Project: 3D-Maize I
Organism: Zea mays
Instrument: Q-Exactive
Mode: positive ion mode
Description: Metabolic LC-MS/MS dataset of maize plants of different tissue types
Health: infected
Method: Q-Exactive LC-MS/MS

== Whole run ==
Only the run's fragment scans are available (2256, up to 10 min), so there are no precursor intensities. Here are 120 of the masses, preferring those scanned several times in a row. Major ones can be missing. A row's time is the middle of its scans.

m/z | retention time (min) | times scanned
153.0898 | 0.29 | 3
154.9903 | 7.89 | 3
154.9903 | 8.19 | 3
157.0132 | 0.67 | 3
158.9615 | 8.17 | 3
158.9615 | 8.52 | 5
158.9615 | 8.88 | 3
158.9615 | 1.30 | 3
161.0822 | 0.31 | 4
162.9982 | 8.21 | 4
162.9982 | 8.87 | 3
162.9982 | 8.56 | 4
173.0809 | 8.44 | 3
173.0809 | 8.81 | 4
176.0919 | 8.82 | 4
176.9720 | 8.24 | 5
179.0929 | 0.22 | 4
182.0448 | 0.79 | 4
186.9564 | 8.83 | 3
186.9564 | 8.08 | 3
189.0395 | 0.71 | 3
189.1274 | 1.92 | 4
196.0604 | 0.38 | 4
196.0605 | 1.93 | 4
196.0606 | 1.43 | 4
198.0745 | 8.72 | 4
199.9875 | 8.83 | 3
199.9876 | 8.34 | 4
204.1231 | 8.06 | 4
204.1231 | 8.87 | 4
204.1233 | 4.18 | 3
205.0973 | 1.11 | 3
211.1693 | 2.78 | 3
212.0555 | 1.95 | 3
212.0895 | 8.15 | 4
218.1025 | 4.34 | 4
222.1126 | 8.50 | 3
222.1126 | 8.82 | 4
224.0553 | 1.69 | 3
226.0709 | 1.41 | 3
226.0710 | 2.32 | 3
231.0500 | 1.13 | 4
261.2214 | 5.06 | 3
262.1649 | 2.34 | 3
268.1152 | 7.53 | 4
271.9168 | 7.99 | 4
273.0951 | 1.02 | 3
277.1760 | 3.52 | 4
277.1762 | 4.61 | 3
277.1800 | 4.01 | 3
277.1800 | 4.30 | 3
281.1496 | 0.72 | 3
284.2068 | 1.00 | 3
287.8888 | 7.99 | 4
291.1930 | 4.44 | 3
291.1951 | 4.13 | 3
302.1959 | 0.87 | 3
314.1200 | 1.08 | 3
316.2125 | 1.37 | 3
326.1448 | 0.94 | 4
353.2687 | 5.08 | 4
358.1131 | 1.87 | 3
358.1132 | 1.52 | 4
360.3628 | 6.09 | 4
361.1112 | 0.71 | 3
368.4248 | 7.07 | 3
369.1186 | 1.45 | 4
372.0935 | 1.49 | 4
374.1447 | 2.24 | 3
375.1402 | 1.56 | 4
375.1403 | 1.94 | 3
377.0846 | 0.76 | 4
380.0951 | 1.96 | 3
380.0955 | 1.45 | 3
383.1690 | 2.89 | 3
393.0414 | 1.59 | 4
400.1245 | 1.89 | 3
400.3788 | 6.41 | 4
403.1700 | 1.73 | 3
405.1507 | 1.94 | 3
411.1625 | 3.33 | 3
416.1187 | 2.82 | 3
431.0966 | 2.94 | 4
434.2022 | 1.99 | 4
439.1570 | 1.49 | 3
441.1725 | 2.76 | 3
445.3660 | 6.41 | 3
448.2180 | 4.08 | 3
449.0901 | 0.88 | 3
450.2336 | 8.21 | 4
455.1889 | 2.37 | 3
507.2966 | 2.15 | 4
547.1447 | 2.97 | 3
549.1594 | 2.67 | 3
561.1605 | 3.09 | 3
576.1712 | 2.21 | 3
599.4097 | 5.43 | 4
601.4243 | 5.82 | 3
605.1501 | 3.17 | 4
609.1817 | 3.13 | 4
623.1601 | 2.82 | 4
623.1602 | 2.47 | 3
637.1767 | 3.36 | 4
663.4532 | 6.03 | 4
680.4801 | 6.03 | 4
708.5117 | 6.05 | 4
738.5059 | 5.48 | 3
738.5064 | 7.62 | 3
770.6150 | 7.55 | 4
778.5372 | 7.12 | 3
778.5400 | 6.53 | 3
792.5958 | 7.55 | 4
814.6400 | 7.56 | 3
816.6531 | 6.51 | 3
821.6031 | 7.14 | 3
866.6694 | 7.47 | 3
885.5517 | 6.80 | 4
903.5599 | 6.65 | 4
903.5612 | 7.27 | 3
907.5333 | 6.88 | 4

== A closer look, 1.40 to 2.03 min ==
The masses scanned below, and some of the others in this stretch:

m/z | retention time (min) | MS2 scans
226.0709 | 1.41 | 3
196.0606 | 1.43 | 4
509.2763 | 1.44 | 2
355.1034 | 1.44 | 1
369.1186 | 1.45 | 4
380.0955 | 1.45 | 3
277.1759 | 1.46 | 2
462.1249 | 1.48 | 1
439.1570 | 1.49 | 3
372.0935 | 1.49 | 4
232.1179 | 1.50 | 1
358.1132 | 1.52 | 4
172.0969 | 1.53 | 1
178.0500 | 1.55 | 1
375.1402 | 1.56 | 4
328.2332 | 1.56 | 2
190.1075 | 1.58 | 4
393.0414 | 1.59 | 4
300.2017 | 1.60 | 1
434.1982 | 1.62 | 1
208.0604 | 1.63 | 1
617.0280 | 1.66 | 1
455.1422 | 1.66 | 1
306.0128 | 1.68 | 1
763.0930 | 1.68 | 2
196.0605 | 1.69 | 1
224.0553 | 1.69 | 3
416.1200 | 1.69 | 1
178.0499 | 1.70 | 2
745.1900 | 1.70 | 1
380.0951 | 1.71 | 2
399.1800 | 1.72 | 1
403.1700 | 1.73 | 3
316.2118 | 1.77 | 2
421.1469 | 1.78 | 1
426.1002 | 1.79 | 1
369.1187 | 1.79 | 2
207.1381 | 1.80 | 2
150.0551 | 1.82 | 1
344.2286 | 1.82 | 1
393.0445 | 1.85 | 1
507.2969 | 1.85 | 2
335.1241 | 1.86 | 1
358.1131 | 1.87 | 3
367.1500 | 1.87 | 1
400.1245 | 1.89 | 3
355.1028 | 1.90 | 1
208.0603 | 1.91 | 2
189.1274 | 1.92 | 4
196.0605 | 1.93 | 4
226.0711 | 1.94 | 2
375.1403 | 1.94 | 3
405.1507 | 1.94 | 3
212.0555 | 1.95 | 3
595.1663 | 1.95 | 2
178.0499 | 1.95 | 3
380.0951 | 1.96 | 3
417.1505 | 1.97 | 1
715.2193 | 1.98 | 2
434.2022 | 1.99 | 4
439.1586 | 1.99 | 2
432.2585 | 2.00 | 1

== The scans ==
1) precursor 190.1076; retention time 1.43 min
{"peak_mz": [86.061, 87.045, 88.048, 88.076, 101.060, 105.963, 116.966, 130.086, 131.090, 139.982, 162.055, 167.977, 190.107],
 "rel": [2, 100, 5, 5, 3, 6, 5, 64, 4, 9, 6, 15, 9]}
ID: Ion formula C8H16NO4+; adduct and structure open. Estimated probability 1.00. Likely class: Carboxylic acids and derivatives.
Peak assignments:
87.045 = C4H7O2+ loss of C4H9NO2
88.076 = C4H10NO+ loss of C4H6O3
130.086 = C6H12NO2+ loss of C2H4O2
190.107 = C8H16NO4+ precursor

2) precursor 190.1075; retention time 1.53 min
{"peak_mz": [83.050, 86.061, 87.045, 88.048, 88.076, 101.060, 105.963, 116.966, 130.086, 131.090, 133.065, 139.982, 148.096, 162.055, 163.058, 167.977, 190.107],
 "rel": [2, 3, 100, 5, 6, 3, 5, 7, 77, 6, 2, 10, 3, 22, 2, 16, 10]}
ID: Ion formula C8H16NO4+; adduct and structure open. Estimated probability 1.00. Likely class: Carboxylic acids and derivatives.
Peak assignments:
87.045 = C4H7O2+ loss of C4H9NO2
88.076 = C4H10NO+ loss of C4H6O3
130.086 = C6H12NO2+ loss of C2H4O2
190.107 = C8H16NO4+ precursor

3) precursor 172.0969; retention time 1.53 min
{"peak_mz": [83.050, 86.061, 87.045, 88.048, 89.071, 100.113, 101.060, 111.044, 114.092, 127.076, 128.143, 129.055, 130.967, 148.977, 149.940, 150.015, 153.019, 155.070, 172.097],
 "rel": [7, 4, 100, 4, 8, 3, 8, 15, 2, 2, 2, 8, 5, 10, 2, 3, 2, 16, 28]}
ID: Ion formula C8H14NO3+; adduct and structure open. Estimated probability 0.99.
Peak assignments:
83.050 = C5H7O+ loss of C3H7NO2
86.061 = C4H8NO+ loss of C4H6O2
87.045 = C4H7O2+ loss of C4H7NO
101.060 = C5H9O2+ loss of C3H5NO
111.044 = C6H7O2+ loss of C2H7NO
129.055 = C6H9O3+ loss of C2H5N
155.070 = C8H11O3+ loss of NH3
172.097 = C8H14NO3+ precursor

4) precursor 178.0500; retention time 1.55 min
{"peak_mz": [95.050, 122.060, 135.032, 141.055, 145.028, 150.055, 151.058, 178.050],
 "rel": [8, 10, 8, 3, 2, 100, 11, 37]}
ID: Ion formula C9H8NO3+; adduct and structure open. Estimated probability 1.00.
Peak assignments:
95.050 = C6H7O+ loss of C3HNO2
122.060 = C7H8NO+ loss of C2O2
150.055 = C8H8NO2+ loss of CO
178.050 = C9H8NO3+ precursor

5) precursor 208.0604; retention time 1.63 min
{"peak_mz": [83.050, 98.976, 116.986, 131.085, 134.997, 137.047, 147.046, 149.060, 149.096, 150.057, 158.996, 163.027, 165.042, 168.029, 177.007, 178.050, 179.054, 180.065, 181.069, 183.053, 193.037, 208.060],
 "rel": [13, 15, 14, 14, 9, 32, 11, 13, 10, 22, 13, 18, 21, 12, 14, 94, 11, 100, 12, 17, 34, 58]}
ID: Ion formula C10H10NO4+; adduct and structure open. Estimated probability 1.00.
Peak assignments:
83.050 = C5H7O+ loss of C5H3NO3
137.047 = C7H7NO2+•
149.060 = C9H9O2+ loss of CHNO2
163.027 = C8H5NO3+•
165.042 = C8H7NO3+•
168.029 = C7H6NO4+ loss of C3H4
178.050 = C9H8NO3+ loss of CH2O
180.065 = C9H10NO3+ loss of CO
183.053 = C8H9NO4+•
193.037 = C9H7NO4+•
208.060 = C10H10NO4+ precursor

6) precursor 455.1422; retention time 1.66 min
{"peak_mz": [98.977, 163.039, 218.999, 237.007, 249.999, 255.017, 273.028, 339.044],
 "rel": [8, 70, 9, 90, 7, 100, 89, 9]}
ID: Candidate ion formulas, none certain: C21H24N2NaO8+ 0.32.

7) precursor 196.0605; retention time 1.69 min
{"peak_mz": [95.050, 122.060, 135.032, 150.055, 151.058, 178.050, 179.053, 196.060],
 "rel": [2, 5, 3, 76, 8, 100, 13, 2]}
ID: Ion formula C9H10NO4+; adduct and structure open. Estimated probability 1.00.
Peak assignments:
122.060 = C7H8NO+ loss of C2H2O3
150.055 = C8H8NO2+ loss of CH2O2
178.050 = C9H8NO3+ loss of H2O
196.060 = C9H10NO4+ precursor

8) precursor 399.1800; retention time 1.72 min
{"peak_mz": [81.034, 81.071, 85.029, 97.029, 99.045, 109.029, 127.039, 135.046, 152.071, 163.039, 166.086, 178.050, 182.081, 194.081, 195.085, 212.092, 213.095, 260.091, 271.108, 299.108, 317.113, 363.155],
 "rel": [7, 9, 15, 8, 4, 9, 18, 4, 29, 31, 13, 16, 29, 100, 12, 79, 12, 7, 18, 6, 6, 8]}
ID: Fragments with one fitting formula: 152.071 C8H10NO2+, 127.039 C6H7O3+, 109.029 C6H5O2+, 97.029 C5H5O2+, 85.029 C4H5O2+, 81.071 C6H9+, 81.034 C5H5O+.

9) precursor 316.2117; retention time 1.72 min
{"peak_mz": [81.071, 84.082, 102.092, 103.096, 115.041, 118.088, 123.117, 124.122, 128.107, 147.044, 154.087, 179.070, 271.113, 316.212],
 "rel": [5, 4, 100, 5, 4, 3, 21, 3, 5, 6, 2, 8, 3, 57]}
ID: Likely formula C16H29NO5 ([M+H]+, ion C16H30NO5+). Estimated probability 0.90. Likely class: Fatty Acyls.
Candidates for C16H29NO5 [M+H]+, with the chance of each:
COC(=O)CCC(=O)OCCN1C(C)(C)CC(O)CC1(C)C 11%
CC1(C)CC(OC(=O)CCCC(=O)O)CC(C)(C)N1CCO (in silico) 3%
COC(=O)CCC(=O)OC1CC(C)(C)N(CCO)C(C)(C)C1 (in silico) 3%
not listed 83%
Peak assignments:
81.071 = C6H9+
102.092 = C5H12NO+
123.117 = C9H15+ loss of C7H15NO5
128.107 = C7H14NO+ loss of C9H16O4
147.044 = C9H7O2+
316.212 = C16H30NO5+ precursor

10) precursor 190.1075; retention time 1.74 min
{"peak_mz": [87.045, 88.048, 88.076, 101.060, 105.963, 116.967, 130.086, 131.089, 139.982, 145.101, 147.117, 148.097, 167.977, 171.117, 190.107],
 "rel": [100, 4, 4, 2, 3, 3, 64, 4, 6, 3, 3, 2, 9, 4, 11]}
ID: Ion formula C8H16NO4+; adduct and structure open. Estimated probability 1.00. Likely class: Carboxylic acids and derivatives.
Peak assignments:
87.045 = C4H7O2+ loss of C4H9NO2
88.076 = C4H10NO+ loss of C4H6O3
130.086 = C6H12NO2+ loss of C2H4O2
190.107 = C8H16NO4+ precursor

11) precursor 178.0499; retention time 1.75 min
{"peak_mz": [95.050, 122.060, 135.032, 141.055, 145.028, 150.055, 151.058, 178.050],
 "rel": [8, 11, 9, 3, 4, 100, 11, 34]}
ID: Ion formula C9H8NO3+; adduct and structure open. Estimated probability 1.00.
Peak assignments:
95.050 = C6H7O+ loss of C3HNO2
122.060 = C7H8NO+ loss of C2O2
150.055 = C8H8NO2+ loss of CO
178.050 = C9H8NO3+ precursor

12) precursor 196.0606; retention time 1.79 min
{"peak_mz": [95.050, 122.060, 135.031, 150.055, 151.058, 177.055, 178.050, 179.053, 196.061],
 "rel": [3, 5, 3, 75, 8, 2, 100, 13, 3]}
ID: Ion formula C9H10NO4+; adduct and structure open. Estimated probability 1.00.
Peak assignments:
122.060 = C7H8NO+ loss of C2H2O3
150.055 = C8H8NO2+ loss of CH2O2
178.050 = C9H8NO3+ loss of H2O
196.061 = C9H10NO4+ precursor

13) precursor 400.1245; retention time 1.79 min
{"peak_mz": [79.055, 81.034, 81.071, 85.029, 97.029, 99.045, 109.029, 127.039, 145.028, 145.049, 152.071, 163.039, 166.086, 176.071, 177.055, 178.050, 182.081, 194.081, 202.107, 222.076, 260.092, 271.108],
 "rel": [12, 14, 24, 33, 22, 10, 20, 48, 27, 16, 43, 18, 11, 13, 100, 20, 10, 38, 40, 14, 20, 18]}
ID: Likely formula C17H21NO10 ([M+H]+, ion C17H22NO10+). Estimated probability 0.93.
Candidates for C17H21NO10 [M+H]+, with the chance of each:
O=C(O)CC(=O)OCC1OC(N2C(=O)C3CC=CCC3C2=O)C(O)C(O)C1O (in silico) 14%
not listed 86%
Peak assignments:
79.055 = C6H7+
81.034 = C5H5O+
81.071 = C6H9+
85.029 = C4H5O2+
97.029 = C5H5O2+
99.045 = C5H7O2+
109.029 = C6H5O2+
127.039 = C6H7O3+
145.028 = C9H5O2+
145.049 = C6H9O4+
152.071 = C8H10NO2+
163.039 = C9H7O3+
166.086 = C9H12NO2+
176.071 = C10H10NO2+
177.055 = C10H9O3+
178.050 = C9H8NO3+
182.081 = C9H12NO3+
194.081 = C10H12NO3+
202.107 = C9H16NO4+ loss of C8H6O6
222.076 = C11H12NO4+ loss of C6H10O6
260.092 = C14H14NO4+ loss of C3H8O6

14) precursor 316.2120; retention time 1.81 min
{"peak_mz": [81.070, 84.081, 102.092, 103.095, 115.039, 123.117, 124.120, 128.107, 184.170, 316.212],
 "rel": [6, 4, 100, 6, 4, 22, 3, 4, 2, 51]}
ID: Likely formula C16H29NO5 ([M+H]+, ion C16H30NO5+). Estimated probability 0.92. Likely class: Fatty Acyls.
Candidates for C16H29NO5 [M+H]+, with the chance of each:
COC(=O)CCC(=O)OCCN1C(C)(C)CC(O)CC1(C)C 11%
CC1(C)CC(OC(=O)CCCC(=O)O)CC(C)(C)N1CCO (in silico) 3%
COC(=O)CCC(=O)OC1CC(C)(C)N(CCO)C(C)(C)C1 (in silico) 3%
not listed 83%
Peak assignments:
81.070 = C6H9+
102.092 = C5H12NO+
123.117 = C9H15+ loss of C7H15NO5
316.212 = C16H30NO5+ precursor

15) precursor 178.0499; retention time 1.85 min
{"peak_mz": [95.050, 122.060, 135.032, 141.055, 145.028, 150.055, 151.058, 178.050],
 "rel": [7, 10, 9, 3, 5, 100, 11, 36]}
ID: Ion formula C9H8NO3+; adduct and structure open. Estimated probability 1.00.
Peak assignments:
95.050 = C6H7O+ loss of C3HNO2
122.060 = C7H8NO+ loss of C2O2
150.055 = C8H8NO2+ loss of CO
178.050 = C9H8NO3+ precursor

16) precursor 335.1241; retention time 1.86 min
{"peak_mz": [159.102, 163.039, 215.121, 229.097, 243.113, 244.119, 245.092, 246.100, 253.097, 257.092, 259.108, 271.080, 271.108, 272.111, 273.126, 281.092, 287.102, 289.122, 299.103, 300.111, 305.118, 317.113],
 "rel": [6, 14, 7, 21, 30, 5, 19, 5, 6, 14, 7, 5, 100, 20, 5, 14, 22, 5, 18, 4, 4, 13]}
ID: Ion formula C16H19N2O6+; adduct and structure open. Estimated probability 0.99.
Peak assignments:
159.102 = C8H15O3+ loss of C8H4N2O3
163.039 = C9H7O3+ loss of C7H12N2O3
229.097 = C13H13N2O2+ loss of C3H6O4
243.113 = C14H15N2O2+ loss of C2H4O4
245.092 = C13H13N2O3+ loss of C3H6O3
253.097 = C15H13N2O2+
257.092 = C14H13N2O3+ loss of C2H6O3
259.108 = C14H15N2O3+ loss of C2H4O3
271.108 = C15H15N2O3+ loss of CH2O2 + H2O
281.092 = C16H13N2O3+ loss of 3 H2O
287.102 = C15H15N2O4+ loss of CH4O2
299.103 = C16H15N2O4+ loss of 2 H2O
317.113 = C16H17N2O5+ loss of H2O

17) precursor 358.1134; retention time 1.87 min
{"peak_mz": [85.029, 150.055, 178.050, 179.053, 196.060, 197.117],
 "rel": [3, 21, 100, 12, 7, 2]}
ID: Ion formula C15H20NO9+; adduct and structure open. Estimated probability 1.00.
Peak assignments:
150.055 = C8H8NO2+
178.050 = C9H8NO3+ loss of C6H12O6
196.060 = C9H10NO4+ loss of C6H10O5

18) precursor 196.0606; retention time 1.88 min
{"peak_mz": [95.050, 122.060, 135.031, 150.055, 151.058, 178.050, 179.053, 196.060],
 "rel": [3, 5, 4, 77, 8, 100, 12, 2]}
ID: Ion formula C9H10NO4+; adduct and structure open. Estimated probability 1.00.
Peak assignments:
122.060 = C7H8NO+ loss of C2H2O3
150.055 = C8H8NO2+ loss of CH2O2
178.050 = C9H8NO3+ loss of H2O
196.060 = C9H10NO4+ precursor

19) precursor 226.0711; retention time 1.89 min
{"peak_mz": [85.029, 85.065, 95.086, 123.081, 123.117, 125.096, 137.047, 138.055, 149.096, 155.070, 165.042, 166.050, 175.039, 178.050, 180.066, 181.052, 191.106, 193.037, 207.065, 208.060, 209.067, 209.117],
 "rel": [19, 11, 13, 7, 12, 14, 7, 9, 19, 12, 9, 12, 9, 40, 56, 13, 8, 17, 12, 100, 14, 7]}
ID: Likely formula C10H11NO5 ([M+H]+, ion C10H12NO5+). Estimated probability 0.96.
Candidates for C10H11NO5 [M+H]+, with the chance of each:
HM2BOA, COc1ccc2c(c1OC)OC(O)C(=O)N2 35%
COc1c(CO)ccc2c1OC(O)C(=O)N2 6%
7-amino-3-hydroxy-4,6-dimethoxy-3H-2-benzofuran-1-one, COc1cc(OC)c2c(c1N)C(=O)OC2O 5%
not listed 54%
Peak assignments:
85.029 = C4H5O2+ loss of C6H7NO3
85.065 = C5H9O+ loss of C5H3NO4
95.086 = C7H11+ loss of C3HNO5
123.081 = C8H11O+ loss of C2HNO4
138.055 = C7H8NO2+ loss of C3H4O3
155.070 = C8H11O3+ loss of C2HNO2
166.050 = C8H8NO3+ loss of C2H4O2
178.050 = C9H8NO3+ loss of CH4O2
180.066 = C9H10NO3+ loss of CH2O2
193.037 = C9H7NO4+•
208.060 = C10H10NO4+ loss of H2O

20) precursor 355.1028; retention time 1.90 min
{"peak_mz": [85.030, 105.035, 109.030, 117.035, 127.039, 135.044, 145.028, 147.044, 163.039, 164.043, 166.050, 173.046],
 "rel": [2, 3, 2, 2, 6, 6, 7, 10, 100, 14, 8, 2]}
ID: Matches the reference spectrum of Chlorogenic Acid. Formula C16H18O9, ion [M+H]+, structure O=C(C=Cc1ccc(O)c(O)c1)OC1CC(O)(C(=O)O)CC(O)C1O. The isomer Cryptochlorogenic acid (O=C(C=Cc1ccc(O)c(O)c1)OC1C(O)CC(O)(C(=O)O)CC1O) fits about as well. (Organooxygen compounds).
Peak assignments:
135.044 = C8H7O2+
145.028 = C9H5O2+
163.039 = C9H7O3+ loss of C7H12O6

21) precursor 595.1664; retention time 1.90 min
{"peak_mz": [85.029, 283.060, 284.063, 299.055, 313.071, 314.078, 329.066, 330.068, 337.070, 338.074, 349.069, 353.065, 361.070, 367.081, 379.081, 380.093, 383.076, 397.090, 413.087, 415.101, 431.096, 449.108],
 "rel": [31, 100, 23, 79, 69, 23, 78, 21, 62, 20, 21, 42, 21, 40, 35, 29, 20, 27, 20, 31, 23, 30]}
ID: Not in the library, but it fragments like isovitexin 2''-O-rhamnoside (CC1OC(OC2C(c3c(O)cc4oc(-c5ccc(O)cc5)cc(=O)c4c3O)OC(CO)C(O)C2O)C(O)C(O)C1O) offset by +15.9949 = +O. Likely C27H30O15, observed as [M+H]+. The formula is firmer than the structure.
Peak assignments:
85.029 = C4H5O2+
283.060 = C16H11O5+
299.055 = C16H11O6+
313.071 = C17H13O6+
314.078 = C17H14O6+•
329.066 = C17H13O7+
337.070 = C19H13O6+
353.065 = C19H13O7+
367.081 = C20H15O7+
383.076 = C20H15O8+
397.090 = C21H17O8+ loss of C6H14O7
413.087 = C21H17O9+ loss of C6H14O6
431.096 = C21H19O10+ loss of C6H12O5
449.108 = C21H21O11+ loss of C6H10O4

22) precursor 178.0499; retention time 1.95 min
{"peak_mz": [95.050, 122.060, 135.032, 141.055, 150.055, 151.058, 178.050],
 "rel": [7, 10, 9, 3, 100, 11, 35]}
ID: Ion formula C9H8NO3+; adduct and structure open. Estimated probability 1.00.
Peak assignments:
95.050 = C6H7O+ loss of C3HNO2
122.060 = C7H8NO+ loss of C2O2
150.055 = C8H8NO2+ loss of CO
178.050 = C9H8NO3+ precursor

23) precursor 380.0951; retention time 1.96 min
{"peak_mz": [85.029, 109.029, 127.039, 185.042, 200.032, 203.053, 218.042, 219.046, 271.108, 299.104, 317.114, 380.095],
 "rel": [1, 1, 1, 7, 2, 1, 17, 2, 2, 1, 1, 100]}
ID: Ion formula C15H19NNaO9+; adduct and structure open. Estimated probability 0.97.
Peak assignments:
127.039 = C6H7O3+
185.042 = C6H10NaO5+ loss of C9H9NO4
200.032 = C9H7NNaO3+ loss of C6H12O6
218.042 = C9H9NNaO4+ loss of C6H10O5
380.095 = C15H19NNaO9+ precursor

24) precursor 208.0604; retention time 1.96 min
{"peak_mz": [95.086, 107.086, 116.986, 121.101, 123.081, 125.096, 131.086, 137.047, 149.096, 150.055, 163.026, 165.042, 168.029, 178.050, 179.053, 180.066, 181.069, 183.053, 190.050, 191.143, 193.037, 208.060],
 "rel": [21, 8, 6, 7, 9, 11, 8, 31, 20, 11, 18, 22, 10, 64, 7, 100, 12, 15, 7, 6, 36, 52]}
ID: Tentative composition C10H10NO4+. Estimated probability 0.81.
Peak assignments:
137.047 = C7H7NO2+•
150.055 = C8H8NO2+ loss of C2H2O2
163.026 = C8H5NO3+•
165.042 = C8H7NO3+•
168.029 = C7H6NO4+ loss of C3H4
178.050 = C9H8NO3+ loss of CH2O
180.066 = C9H10NO3+ loss of CO
183.053 = C8H9NO4+•
190.050 = C10H8NO3+ loss of H2O
193.037 = C9H7NO4+•
208.060 = C10H10NO4+ precursor

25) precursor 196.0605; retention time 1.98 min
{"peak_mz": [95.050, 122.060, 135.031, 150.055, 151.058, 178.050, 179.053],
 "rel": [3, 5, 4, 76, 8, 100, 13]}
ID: Ion formula C9H10NO4+; adduct and structure open. Estimated probability 1.00.
Peak assignments:
122.060 = C7H8NO+ loss of C2H2O3
150.055 = C8H8NO2+ loss of CH2O2
178.050 = C9H8NO3+ loss of H2O

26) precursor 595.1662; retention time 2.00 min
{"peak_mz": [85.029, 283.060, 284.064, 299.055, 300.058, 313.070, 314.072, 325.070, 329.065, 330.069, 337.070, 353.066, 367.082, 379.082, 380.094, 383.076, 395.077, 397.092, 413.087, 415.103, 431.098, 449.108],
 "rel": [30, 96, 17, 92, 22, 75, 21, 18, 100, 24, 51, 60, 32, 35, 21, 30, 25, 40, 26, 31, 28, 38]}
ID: Ion formula C27H31O15+; adduct and structure open. Estimated probability 1.00. Likely class: Flavonoids.
Peak assignments:
85.029 = C4H5O2+
283.060 = C16H11O5+
299.055 = C16H11O6+
313.070 = C17H13O6+
329.065 = C17H13O7+
337.070 = C19H13O6+
353.066 = C19H13O7+
367.082 = C20H15O7+
383.076 = C20H15O8+
397.092 = C21H17O8+ loss of C6H14O7
413.087 = C21H17O9+ loss of C6H14O6
415.103 = C21H19O9+ loss of C6H12O6
431.098 = C21H19O10+ loss of C6H12O5
449.108 = C21H21O11+ loss of C6H10O4

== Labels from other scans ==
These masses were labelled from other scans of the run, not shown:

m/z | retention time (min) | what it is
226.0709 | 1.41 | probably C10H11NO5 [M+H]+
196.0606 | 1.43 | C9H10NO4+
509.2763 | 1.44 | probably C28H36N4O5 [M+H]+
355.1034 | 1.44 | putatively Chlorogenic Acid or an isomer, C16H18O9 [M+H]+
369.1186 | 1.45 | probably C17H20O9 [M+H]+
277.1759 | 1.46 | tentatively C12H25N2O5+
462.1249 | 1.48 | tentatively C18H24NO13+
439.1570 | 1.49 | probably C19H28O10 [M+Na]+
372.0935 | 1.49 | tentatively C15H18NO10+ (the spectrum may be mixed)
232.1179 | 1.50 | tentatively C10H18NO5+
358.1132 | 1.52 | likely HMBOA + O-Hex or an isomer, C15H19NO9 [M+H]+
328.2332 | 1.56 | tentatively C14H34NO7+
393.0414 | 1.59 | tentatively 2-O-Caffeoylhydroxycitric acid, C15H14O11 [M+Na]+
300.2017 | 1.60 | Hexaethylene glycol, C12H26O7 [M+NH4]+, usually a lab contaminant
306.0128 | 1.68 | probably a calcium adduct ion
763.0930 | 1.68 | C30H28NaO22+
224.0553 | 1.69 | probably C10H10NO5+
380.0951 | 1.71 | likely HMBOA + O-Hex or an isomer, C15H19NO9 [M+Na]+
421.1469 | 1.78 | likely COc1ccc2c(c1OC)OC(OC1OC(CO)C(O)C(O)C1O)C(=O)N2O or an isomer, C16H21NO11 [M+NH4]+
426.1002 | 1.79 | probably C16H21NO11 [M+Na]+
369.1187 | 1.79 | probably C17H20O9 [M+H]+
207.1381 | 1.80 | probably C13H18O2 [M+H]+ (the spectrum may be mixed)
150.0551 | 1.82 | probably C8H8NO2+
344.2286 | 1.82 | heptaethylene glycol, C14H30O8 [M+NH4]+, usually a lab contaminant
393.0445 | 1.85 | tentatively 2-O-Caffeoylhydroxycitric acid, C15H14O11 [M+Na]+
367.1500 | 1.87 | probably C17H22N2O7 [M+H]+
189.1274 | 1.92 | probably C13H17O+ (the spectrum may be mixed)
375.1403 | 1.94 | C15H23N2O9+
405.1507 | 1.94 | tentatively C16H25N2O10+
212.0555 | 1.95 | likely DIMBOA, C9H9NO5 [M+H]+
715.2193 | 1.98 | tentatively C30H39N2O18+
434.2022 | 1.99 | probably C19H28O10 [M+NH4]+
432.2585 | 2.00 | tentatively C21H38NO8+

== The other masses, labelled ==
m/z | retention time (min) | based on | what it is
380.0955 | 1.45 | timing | probably [M+Na]+ of the molecule that gives 358.1132 (likely HMBOA + O-Hex or an isomer)
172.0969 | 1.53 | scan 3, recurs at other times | C8H14NO3+ (perhaps background, or a peak's tail)
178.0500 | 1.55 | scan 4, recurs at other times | C9H8NO3+ (perhaps background, or a peak's tail)
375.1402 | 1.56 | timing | probably [M+NH4]+ of the molecule that gives 358.1132 (likely HMBOA + O-Hex or an isomer)
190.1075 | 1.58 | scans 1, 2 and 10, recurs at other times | C8H16NO4+ (perhaps background, or a peak's tail)
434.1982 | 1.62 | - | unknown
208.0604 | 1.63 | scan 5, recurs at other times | C10H10NO4+ (perhaps background, or a peak's tail)
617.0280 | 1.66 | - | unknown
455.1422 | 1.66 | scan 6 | unknown
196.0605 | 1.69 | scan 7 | C9H10NO4+
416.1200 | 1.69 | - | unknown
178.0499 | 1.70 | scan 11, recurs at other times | C9H8NO3+ (perhaps background, or a peak's tail)
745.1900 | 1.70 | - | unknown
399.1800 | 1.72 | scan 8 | unknown
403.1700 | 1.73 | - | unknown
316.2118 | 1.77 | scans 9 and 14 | probably C16H29NO5 [M+H]+
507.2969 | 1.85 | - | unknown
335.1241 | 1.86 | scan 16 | C16H19N2O6+
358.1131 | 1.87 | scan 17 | C15H20NO9+
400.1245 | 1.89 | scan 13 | probably C17H21NO10 [M+H]+
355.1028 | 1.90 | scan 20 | putatively Chlorogenic Acid or an isomer, C16H18O9 [M+H]+
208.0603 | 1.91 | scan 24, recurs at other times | tentatively C10H10NO4+ (perhaps background, or a peak's tail)
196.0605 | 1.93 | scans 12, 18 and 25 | C9H10NO4+
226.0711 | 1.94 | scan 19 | probably C10H11NO5 [M+H]+
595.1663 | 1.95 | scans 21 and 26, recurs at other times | probably C27H30O15 [M+H]+ (perhaps background, or a peak's tail)
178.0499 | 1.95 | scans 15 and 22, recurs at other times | C9H8NO3+ (perhaps background, or a peak's tail)
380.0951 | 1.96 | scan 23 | C15H19NNaO9+
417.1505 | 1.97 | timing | probably [M+NH4]+ of the molecule that gives 400.1245 (C17H21NO10)
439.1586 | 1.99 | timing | probably [M+Na]+ of the molecule that gives 434.2022 (C19H28O10)

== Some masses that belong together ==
- At 1.52 min, 3 masses probably come from one molecule, likely HMBOA + O-Hex or an isomer (C15H19NO9): 358.1132 [M+H]+, 380.0955 [M+Na]+ and 375.1402 [M+NH4]+.
- At 1.89 min, 2 masses probably come from one molecule, C17H21NO10: 400.1245 [M+H]+ and 417.1505 [M+NH4]+.
- At 1.99 min, 2 masses probably come from one molecule, C19H28O10: 434.2022 [M+NH4]+ and 439.1586 [M+Na]+.